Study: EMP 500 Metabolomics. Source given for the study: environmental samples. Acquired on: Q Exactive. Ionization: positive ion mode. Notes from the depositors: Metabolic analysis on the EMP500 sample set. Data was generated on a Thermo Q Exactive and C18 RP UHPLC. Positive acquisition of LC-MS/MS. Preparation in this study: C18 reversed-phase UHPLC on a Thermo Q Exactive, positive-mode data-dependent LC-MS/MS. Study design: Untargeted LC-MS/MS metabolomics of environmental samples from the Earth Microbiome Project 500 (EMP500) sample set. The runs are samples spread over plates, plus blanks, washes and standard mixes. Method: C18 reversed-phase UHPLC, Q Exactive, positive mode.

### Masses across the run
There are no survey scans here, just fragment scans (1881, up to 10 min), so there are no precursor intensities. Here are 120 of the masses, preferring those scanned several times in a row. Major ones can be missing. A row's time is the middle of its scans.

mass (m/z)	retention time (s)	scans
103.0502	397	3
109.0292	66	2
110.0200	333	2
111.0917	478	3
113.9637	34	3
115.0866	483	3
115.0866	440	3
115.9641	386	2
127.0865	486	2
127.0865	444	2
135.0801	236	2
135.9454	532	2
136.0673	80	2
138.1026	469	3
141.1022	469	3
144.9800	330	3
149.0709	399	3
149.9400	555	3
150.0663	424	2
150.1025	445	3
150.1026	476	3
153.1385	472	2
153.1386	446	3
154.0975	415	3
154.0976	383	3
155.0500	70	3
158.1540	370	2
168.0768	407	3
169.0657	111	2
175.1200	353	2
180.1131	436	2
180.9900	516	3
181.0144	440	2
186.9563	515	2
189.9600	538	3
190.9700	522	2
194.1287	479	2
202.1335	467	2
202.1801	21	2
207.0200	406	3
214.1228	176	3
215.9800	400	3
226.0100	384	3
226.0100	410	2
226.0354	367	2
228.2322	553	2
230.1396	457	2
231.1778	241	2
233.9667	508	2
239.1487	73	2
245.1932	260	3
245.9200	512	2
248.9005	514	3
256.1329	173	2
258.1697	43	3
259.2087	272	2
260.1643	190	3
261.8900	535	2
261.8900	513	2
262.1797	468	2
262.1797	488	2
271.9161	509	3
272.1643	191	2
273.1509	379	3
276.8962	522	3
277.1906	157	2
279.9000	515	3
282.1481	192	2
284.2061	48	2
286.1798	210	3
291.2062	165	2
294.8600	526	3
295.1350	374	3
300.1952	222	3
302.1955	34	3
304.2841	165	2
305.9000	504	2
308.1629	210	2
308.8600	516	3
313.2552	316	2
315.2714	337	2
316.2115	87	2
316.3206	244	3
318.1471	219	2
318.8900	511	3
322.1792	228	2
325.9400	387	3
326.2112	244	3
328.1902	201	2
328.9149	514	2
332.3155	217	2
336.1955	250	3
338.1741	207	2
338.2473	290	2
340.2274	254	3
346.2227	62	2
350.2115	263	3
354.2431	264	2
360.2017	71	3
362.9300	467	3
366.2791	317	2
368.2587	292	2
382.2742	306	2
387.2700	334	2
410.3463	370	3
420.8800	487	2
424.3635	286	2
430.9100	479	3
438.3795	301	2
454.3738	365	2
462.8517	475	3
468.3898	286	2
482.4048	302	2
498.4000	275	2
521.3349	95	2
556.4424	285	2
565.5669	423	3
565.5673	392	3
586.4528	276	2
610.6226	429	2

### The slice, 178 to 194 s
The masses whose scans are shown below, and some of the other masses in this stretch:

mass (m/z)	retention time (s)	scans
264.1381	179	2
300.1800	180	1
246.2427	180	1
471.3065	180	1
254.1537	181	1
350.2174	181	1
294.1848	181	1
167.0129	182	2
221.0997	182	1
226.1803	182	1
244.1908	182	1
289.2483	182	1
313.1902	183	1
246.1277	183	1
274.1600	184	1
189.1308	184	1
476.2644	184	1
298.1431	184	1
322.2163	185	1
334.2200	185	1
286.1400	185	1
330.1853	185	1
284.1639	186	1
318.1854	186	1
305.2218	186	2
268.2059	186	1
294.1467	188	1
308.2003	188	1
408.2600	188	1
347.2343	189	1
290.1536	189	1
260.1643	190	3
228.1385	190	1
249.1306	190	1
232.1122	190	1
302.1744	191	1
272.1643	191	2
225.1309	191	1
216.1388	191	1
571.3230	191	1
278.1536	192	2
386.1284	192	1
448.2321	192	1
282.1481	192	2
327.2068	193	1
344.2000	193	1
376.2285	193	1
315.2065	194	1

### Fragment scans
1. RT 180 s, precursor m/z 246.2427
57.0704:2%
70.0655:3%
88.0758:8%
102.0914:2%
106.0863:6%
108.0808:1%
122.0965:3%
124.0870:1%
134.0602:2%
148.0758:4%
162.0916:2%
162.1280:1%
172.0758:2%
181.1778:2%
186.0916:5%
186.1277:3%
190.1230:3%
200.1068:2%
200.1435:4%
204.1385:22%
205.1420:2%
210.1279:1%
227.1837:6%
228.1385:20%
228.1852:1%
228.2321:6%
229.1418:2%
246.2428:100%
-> Ion formula C14H32NO2+; adduct and structure open.

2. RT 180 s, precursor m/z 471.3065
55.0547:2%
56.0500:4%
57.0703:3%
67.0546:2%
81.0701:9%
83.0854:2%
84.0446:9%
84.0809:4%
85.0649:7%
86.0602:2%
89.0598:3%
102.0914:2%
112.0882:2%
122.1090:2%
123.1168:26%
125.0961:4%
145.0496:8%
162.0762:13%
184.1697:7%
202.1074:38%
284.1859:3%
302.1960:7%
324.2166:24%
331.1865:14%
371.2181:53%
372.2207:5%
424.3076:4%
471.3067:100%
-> Best ion formula, uncertain: C24H43N2O7+. Estimated probability 0.78.
Peak assignments:
56.0500 C3H6N+
57.0703 C4H9+
81.0701 C6H9+
84.0446 C4H6NO+
84.0809 C5H10N+
85.0649 C5H9O+
86.0602 C4H8NO+
102.0914 C5H12NO+
123.1168 C9H15+
125.0961 C8H13O+
145.0496 C6H9O4+
162.0762 C6H12NO4+
184.1697 C11H22NO+
202.1074 C9H16NO4+
284.1859 C15H26NO4+ loss of C9H17NO3
302.1960 C15H28NO5+ loss of C9H15NO2
324.2166 C18H30NO4+ loss of C6H13NO3
331.1865 C15H27N2O6+ loss of C9H16O
371.2181 C18H31N2O6+ loss of C6H12O
471.3067 precursor

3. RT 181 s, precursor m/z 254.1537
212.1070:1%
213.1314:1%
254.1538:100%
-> Best ion formula, uncertain: C17H20NO+. This ion alone may not settle the call. Estimated probability 0.67.
Peak assignments:
212.1070 C14H14NO+ loss of C3H6
254.1538 precursor

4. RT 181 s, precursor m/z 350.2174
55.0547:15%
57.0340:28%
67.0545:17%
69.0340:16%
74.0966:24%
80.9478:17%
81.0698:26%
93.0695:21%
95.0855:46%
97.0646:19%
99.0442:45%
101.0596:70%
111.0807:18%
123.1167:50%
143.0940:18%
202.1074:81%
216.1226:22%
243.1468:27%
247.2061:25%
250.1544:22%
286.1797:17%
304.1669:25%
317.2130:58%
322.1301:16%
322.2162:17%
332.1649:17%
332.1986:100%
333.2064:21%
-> Low-mass fragments fit 123.1167 C9H15+, 111.0807 C7H11O+, 95.0855 C7H11+, 93.0695 C7H9+, 81.0698 C6H9+, 74.0966 C4H12N+, 69.0340 C4H5O+, 67.0545 C5H7+, 57.0340 C3H5O+, 55.0547 C4H7+. No formula scored well. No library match.

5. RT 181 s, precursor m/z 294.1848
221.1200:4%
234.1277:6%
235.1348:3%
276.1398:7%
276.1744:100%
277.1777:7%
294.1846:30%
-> Best ion formula, uncertain: C20H24NO+. Estimated probability 0.69.
Peak assignments:
234.1277 C17H16N+ loss of C3H8O
276.1744 C20H22N+ loss of H2O
294.1846 precursor
Structure candidates for C20H23NO [M+H]+, most likely first:
C=CC1(C)C=C2c3c[nH]c4cccc(c34)C(C)(C)C2CC1O, p=0.19
something else, p=0.81

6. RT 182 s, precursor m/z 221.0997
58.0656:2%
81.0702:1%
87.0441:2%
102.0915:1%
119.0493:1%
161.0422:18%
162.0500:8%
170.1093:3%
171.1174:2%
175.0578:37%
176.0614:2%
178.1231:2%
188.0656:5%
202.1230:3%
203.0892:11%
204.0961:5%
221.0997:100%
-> Ion formula C13H17OS+; adduct and structure open. Estimated probability 1.00.
Peak assignments:
161.0422 C10H9S+ loss of C3H8O
162.0500 C10H10S+•
171.1174 C13H15+ loss of H2OS
175.0578 C11H11S+ loss of C2H6O
188.0656 C12H12S+•
203.0892 C13H15S+ loss of H2O
204.0961 C13H16S+•
221.0997 precursor

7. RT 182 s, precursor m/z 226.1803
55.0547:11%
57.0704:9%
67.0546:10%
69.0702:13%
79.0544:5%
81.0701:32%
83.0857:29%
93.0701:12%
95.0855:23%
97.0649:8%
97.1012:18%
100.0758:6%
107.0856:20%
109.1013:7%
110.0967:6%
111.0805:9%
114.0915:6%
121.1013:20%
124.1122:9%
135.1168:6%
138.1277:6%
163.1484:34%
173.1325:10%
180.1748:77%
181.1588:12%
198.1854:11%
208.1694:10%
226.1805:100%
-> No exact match. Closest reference: FA 13:1;O2 ([M+H-H2O]+ 227.1642), shifted by -0.9840 (+HN -O). Ion formula C13H24NO2+. Likely change: O replaced by NH (such as acid to amide). The formula is firmer than the structure.
Peak assignments:
55.0547 C4H7+ loss of C9H17NO2
57.0704 C4H9+ loss of C9H15NO2
67.0546 C5H7+ loss of C8H17NO2
69.0702 C5H9+ loss of C8H15NO2
79.0544 C6H7+ loss of C7H17NO2
81.0701 C6H9+ loss of C7H15NO2
83.0857 C6H11+ loss of C7H13NO2
93.0701 C7H9+ loss of C6H15NO2
95.0855 C7H11+ loss of C6H13NO2
97.0649 C6H9O+ loss of C7H15NO
97.1012 C7H13+ loss of C6H11NO2
100.0758 C5H10NO+ loss of C8H14O
107.0856 C8H11+ loss of C5H13NO2
109.1013 C8H13+ loss of C5H11NO2
110.0967 C7H12N+ loss of C6H12O2
111.0805 C7H11O+ loss of C6H13NO
114.0915 C6H12NO+ loss of C7H12O
121.1013 C9H13+ loss of C4H11NO2
124.1122 C8H14N+ loss of C5H10O2
135.1168 C10H15+ loss of C3H9NO2
138.1277 C9H16N+ loss of C4H8O2
163.1484 C12H19+ loss of CH5NO2
180.1748 C12H22N+ loss of CH2O2
181.1588 C12H21O+ loss of CH3NO
226.1805 precursor

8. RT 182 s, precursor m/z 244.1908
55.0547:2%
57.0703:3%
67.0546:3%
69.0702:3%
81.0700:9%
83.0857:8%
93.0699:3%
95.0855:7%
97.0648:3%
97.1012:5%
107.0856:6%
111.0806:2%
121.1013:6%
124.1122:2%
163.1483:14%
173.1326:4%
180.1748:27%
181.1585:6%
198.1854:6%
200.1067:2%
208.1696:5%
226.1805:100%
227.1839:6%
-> Likely formula C13H25NO3 ([M+H]+, ion C13H26NO3+). Estimated probability 0.99.
Peak assignments:
81.0700 C6H9+ loss of C7H17NO3
83.0857 C6H11+ loss of C7H15NO3
95.0855 C7H11+ loss of C6H15NO3
97.1012 C7H13+ loss of C6H13NO3
107.0856 C8H11+
121.1013 C9H13+
163.1483 C12H19+
180.1748 C12H22N+ loss of CH2O2 + H2O
181.1585 C12H21O+ loss of CH5NO2
198.1854 C12H24NO+ loss of CH2O2
208.1696 C13H22NO+ loss of 2 H2O
226.1805 C13H24NO2+ loss of H2O
Structure candidates for C13H25NO3 [M+H]+, most likely first:
13-amino-13-oxotridecanoic acid, NC(=O)CCCCCCCCCCCC(=O)O (in silico), p=0.21
something else, p=0.79

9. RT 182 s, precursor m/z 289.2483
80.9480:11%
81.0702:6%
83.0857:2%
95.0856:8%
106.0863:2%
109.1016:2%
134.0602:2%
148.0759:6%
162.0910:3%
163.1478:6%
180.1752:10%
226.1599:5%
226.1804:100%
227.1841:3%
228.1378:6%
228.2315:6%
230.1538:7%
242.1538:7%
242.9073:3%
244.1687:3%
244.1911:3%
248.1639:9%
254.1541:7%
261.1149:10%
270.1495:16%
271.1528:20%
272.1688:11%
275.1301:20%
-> Likely formula C15H29NO3 ([M+NH4]+, ion C15H33N2O3+). A better scan would help confirm this. Estimated probability 0.77.
Peak assignments:
81.0702 C6H9+
95.0856 C7H11+
163.1478 C12H19+
180.1752 C12H22N+
226.1804 C13H24NO2+
228.2315 C14H30NO+ loss of CH3NO2
Structure candidates for C15H29NO3 [M+NH4]+, most likely first:
CN(C)C(=O)CCCCCCCCCCCC(=O)O (in silico), p=0.04
CCNC(=O)CCCCCCCCCCCC(=O)O (in silico), p=0.04
N-Dodecanoyl-N-methylglycine, CCCCCCCCCCCC(=O)N(C)CC(=O)O, p=0.03
Gly-C13:0, CCCCCCCCCCCCC(=O)NCC(=O)O, p=0.03
something else, p=0.86

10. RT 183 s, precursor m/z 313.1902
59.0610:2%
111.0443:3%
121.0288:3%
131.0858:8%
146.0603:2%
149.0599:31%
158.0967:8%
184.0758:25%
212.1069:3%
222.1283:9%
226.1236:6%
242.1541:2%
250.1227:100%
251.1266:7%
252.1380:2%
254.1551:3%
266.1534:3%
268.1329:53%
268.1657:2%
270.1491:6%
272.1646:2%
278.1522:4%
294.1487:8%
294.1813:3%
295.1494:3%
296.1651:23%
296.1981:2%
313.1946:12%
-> Best ion formula, uncertain: C19H25N2O2+. Estimated probability 0.56.
Peak assignments:
131.0858 C10H11+ loss of C9H14N2O2
149.0599 C9H9O2+ loss of C10H16N2
158.0967 C11H12N+ loss of C8H13NO2
184.0758 C12H10NO+ loss of C7H15NO
222.1283 C16H16N+ loss of C3H9NO2
226.1236 C15H16NO+ loss of C4H9NO
250.1227 C17H16NO+
268.1329 C17H18NO2+ loss of C2H7N
270.1491 C17H20NO2+ loss of C2H5N
296.1651 C19H22NO2+ loss of NH3
313.1946 precursor

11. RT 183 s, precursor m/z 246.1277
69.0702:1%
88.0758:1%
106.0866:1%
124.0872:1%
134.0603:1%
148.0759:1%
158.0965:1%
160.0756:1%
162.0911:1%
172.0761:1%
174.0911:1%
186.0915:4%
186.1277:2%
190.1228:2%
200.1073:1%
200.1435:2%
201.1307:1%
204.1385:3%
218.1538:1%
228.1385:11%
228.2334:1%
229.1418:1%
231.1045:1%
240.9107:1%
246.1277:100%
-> Best ion formula, uncertain: C18H16N+. This ion alone may not settle the call.

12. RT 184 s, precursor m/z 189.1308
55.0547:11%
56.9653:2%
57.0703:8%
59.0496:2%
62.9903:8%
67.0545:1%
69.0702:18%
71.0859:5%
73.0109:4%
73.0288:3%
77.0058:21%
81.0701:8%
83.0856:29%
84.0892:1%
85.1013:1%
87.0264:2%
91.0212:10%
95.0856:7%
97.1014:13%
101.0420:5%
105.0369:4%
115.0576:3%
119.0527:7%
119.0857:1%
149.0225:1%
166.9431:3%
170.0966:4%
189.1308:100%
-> Likely formula C10H20OS ([M+H]+, ion C10H21OS+). Estimated probability 0.90.
Peak assignments:
55.0547 C4H7+ loss of C6H14OS
57.0703 C4H9+ loss of C6H12OS
59.0496 C3H7O+ loss of C7H14S
62.9903 CH3OS+ loss of C9H18
69.0702 C5H9+ loss of C5H12OS
71.0859 C5H11+ loss of C5H10OS
73.0109 C3H5S+ loss of C7H16O
77.0058 C2H5OS+ loss of C8H16
81.0701 C6H9+
83.0856 C6H11+ loss of C4H10OS
87.0264 C4H7S+ loss of C6H14O
91.0212 C3H7OS+ loss of C7H14
95.0856 C7H11+
97.1014 C7H13+ loss of C3H8OS
101.0420 C5H9S+ loss of C5H12O
105.0369 C4H9OS+ loss of C6H12
115.0576 C6H11S+ loss of C4H10O
119.0527 C5H11OS+ loss of C5H10
189.1308 precursor

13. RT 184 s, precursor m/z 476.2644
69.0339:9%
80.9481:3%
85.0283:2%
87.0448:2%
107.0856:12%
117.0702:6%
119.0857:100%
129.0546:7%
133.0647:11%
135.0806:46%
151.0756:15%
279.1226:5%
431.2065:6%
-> Best ion formula, uncertain: C26H38NO7+. Estimated probability 0.61.
Peak assignments:
69.0339 C4H5O+
107.0856 C8H11+
117.0702 C9H9+
119.0857 C9H11+
129.0546 C6H9O3+
133.0647 C9H9O+
135.0806 C9H11O+
151.0756 C9H11O2+
279.1226 C15H19O5+ loss of C11H19NO2
431.2065 C24H31O7+ loss of C2H7N

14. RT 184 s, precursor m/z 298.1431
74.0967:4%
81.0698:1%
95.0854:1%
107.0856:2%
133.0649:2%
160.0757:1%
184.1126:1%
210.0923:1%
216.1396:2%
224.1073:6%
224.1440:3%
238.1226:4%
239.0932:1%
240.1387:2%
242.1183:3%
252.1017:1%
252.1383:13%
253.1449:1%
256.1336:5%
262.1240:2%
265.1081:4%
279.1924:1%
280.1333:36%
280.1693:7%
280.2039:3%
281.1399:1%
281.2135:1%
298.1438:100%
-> Best ion formula, uncertain: C18H20NO3+. Estimated probability 0.63.
Peak assignments:
74.0967 C4H12N+
95.0854 C7H11+
107.0856 C8H11+ loss of C10H9NO3
133.0649 C9H9O+ loss of C9H11NO2
216.1396 C14H18NO+ loss of C4H2O2
224.1073 C15H14NO+ loss of C3H6O2
224.1440 C16H18N+ loss of C2H2O3
238.1226 C16H16NO+ loss of C2H4O2
240.1387 C16H18NO+ loss of C2H2O2
242.1183 C15H16NO2+ loss of C3H4O
252.1383 C17H18NO+ loss of CH2O2
256.1336 C16H18NO2+ loss of C2H2O
262.1240 C18H16NO+ loss of 2 H2O
280.1333 C18H18NO2+ loss of H2O
298.1438 precursor

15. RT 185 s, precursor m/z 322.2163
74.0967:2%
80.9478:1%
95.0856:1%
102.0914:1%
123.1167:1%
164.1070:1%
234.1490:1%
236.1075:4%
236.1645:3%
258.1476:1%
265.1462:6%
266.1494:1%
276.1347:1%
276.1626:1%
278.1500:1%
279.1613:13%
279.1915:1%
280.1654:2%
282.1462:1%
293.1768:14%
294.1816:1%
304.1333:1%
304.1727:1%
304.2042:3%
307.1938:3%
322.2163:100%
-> Best ion formula, uncertain: C22H28NO+. Estimated probability 0.85.
Peak assignments:
74.0967 C4H12N+
102.0914 C5H12NO+
236.1075 C16H14NO+ loss of C6H14
265.1462 C18H19NO+•
279.1613 C19H21NO+•
293.1768 C20H23NO+•
307.1938 C21H25NO+•
322.2163 precursor
Structure candidates for C22H27NO [M+H]+, most likely first:
sequifenadine, Cc1ccccc1C(O)(c1ccccc1C)C1CN2CCC1CC2, p=0.06
6-butan-2-ylidene-N-ethyl-2,7,9-trimethylxanthen-3-amine, CCNc1cc2c(cc1C)C(C)=c1cc(C)c(=C(C)CC)cc1O2, p=0.05
something else, p=0.89

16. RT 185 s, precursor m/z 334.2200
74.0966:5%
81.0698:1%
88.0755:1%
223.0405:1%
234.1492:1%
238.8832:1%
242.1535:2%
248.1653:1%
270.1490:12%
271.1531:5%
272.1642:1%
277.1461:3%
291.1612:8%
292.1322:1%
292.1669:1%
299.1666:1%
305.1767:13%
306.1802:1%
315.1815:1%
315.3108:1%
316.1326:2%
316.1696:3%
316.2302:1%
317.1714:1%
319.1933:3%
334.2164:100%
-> Low-mass fragments fit 88.0755 C4H10NO+, 81.0698 C6H9+, 74.0966 C4H12N+. No formula scored well. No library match.

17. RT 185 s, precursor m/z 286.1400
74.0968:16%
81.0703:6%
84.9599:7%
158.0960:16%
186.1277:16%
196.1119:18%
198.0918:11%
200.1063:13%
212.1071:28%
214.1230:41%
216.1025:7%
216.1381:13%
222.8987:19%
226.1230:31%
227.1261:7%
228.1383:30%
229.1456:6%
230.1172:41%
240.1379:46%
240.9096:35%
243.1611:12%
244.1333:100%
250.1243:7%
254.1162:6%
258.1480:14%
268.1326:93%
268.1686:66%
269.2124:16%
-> Low-mass fragments fit 158.0960 C11H12N+, 81.0703 C6H9+, 74.0968 C4H12N+. No formula scored well. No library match.

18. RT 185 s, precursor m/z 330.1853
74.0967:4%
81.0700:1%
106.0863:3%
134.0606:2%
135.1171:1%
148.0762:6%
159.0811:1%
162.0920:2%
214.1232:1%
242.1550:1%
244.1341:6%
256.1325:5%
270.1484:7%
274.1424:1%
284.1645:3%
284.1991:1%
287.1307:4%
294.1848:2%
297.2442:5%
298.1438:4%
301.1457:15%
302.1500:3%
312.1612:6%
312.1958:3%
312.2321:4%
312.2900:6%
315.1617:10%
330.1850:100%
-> Best ion formula, uncertain: C23H24NO+.

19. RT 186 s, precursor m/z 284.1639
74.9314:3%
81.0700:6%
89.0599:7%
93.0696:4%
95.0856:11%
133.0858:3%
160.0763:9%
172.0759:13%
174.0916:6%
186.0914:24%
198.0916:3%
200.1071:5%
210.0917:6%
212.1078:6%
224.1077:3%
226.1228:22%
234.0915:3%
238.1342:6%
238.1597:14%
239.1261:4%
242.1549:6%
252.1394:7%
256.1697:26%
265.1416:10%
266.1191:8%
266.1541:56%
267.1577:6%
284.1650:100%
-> Ion formula C18H22NO2+; adduct and structure open. Estimated probability 1.00.
Peak assignments:
81.0700 C6H9+
93.0696 C7H9+ loss of C11H13NO2
95.0856 C7H11+ loss of C11H11NO2
160.0763 C10H10NO+ loss of C8H12O
172.0759 C11H10NO+ loss of C7H12O
174.0916 C11H12NO+ loss of C7H10O
186.0914 C12H12NO+ loss of C6H10O
198.0916 C13H12NO+ loss of C5H10O
200.1071 C13H14NO+ loss of C5H8O
210.0917 C14H12NO+ loss of C4H10O
212.1078 C14H14NO+ loss of C4H8O
224.1077 C15H14NO+ loss of C3H8O
226.1228 C15H16NO+ loss of C3H6O
238.1342 C17H18O+•
238.1597 C17H20N+ loss of CH2O2
242.1549 C16H20NO+ loss of C2H2O
252.1394 C17H18NO+ loss of CH4O
256.1697 C17H22NO+ loss of CO
266.1541 C18H20NO+ loss of H2O
284.1650 precursor

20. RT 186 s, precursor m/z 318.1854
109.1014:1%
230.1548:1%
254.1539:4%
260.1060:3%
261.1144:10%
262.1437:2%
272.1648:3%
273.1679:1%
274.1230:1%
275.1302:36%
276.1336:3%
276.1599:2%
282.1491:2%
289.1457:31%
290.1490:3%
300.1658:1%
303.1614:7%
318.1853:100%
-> Likely formula C22H23NO ([M+H]+, ion C22H24NO+). Estimated probability 0.73.
Peak assignments:
254.1539 C17H20NO+ loss of C5H4
260.1060 C18H14NO+ loss of C4H10
261.1144 C18H15NO+•
274.1230 C19H16NO+ loss of C3H8
275.1302 C19H17NO+•
289.1457 C20H19NO+•
303.1614 C21H21NO+•
318.1853 precursor

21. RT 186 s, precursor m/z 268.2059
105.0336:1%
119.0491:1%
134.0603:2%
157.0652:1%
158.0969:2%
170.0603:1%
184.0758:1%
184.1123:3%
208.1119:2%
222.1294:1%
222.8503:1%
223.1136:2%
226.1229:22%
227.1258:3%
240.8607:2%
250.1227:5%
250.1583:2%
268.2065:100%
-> Best ion formula, uncertain: C19H26N+. This ion alone may not settle the call.

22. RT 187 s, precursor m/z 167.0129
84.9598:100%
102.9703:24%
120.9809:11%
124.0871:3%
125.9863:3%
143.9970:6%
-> Reads as calcium adduct ion (CaC5H7N2O2+). Estimated probability 0.89.

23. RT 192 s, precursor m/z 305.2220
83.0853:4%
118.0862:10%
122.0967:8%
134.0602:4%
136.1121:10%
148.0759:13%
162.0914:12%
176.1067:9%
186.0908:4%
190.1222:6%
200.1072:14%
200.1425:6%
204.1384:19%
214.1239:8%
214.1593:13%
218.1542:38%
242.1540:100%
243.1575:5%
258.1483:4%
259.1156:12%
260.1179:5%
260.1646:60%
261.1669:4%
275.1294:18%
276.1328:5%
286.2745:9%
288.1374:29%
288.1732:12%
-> Neutral losses: C2H7N to 260.1646, C3H9NO2 to 214.1593. Low-mass fragments fit 136.1121 C9H14N+, 122.0967 C8H12N+, 118.0862 C5H12NO2+. Tentative formulas, best first: C18H29N2O2+, score 0.19. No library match.

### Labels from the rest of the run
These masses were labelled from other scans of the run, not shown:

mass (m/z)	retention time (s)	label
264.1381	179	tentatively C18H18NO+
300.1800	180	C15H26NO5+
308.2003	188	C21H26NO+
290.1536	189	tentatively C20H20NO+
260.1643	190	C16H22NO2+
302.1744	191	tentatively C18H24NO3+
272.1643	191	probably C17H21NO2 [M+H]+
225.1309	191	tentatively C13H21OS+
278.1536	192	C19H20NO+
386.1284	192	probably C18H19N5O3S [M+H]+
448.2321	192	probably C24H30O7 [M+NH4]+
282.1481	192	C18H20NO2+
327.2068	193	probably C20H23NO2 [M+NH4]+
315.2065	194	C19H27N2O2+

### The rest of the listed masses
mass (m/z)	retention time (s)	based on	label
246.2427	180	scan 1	probably C14H32NO2+
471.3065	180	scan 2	tentatively C24H43N2O7+
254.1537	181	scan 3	tentatively C17H20NO+
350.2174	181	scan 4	not assigned
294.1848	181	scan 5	tentatively C20H24NO+
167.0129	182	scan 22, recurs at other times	probably a calcium adduct ion (perhaps background, or a peak's tail)
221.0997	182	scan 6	C13H17OS+
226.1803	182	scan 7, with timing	probably [M+H-H2O]+ of the molecule that gives 244.1908 (C13H25NO3)
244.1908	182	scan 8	probably C13H25NO3 [M+H]+
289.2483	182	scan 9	probably C15H29NO3 [M+NH4]+
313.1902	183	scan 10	tentatively C19H25N2O2+
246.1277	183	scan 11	tentatively C18H16N+
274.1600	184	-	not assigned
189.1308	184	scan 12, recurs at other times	probably C10H20OS [M+H]+ (perhaps background, or a peak's tail)
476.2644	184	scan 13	tentatively C26H38NO7+
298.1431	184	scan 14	tentatively C18H20NO3+
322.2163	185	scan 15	tentatively C22H28NO+
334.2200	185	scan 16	not assigned
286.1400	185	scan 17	not assigned
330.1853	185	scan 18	tentatively C23H24NO+
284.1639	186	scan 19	C18H22NO2+
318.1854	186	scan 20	probably C22H23NO [M+H]+
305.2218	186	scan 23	not assigned
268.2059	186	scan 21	tentatively C19H26N+
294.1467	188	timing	probably [M+Na]+ of the molecule that gives 272.1643 (C17H21NO2)
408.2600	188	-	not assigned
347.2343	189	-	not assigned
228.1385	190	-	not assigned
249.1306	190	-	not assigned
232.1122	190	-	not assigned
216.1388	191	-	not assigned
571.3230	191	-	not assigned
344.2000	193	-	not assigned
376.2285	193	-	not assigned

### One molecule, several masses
- At 182 s, 2 masses probably come from one molecule, C13H25NO3: 244.1908 [M+H]+ and 226.1803 [M+H-H2O]+.
- At 191 s, 2 masses probably come from one molecule, C17H21NO2: 272.1643 [M+H]+ and 294.1467 [M+Na]+.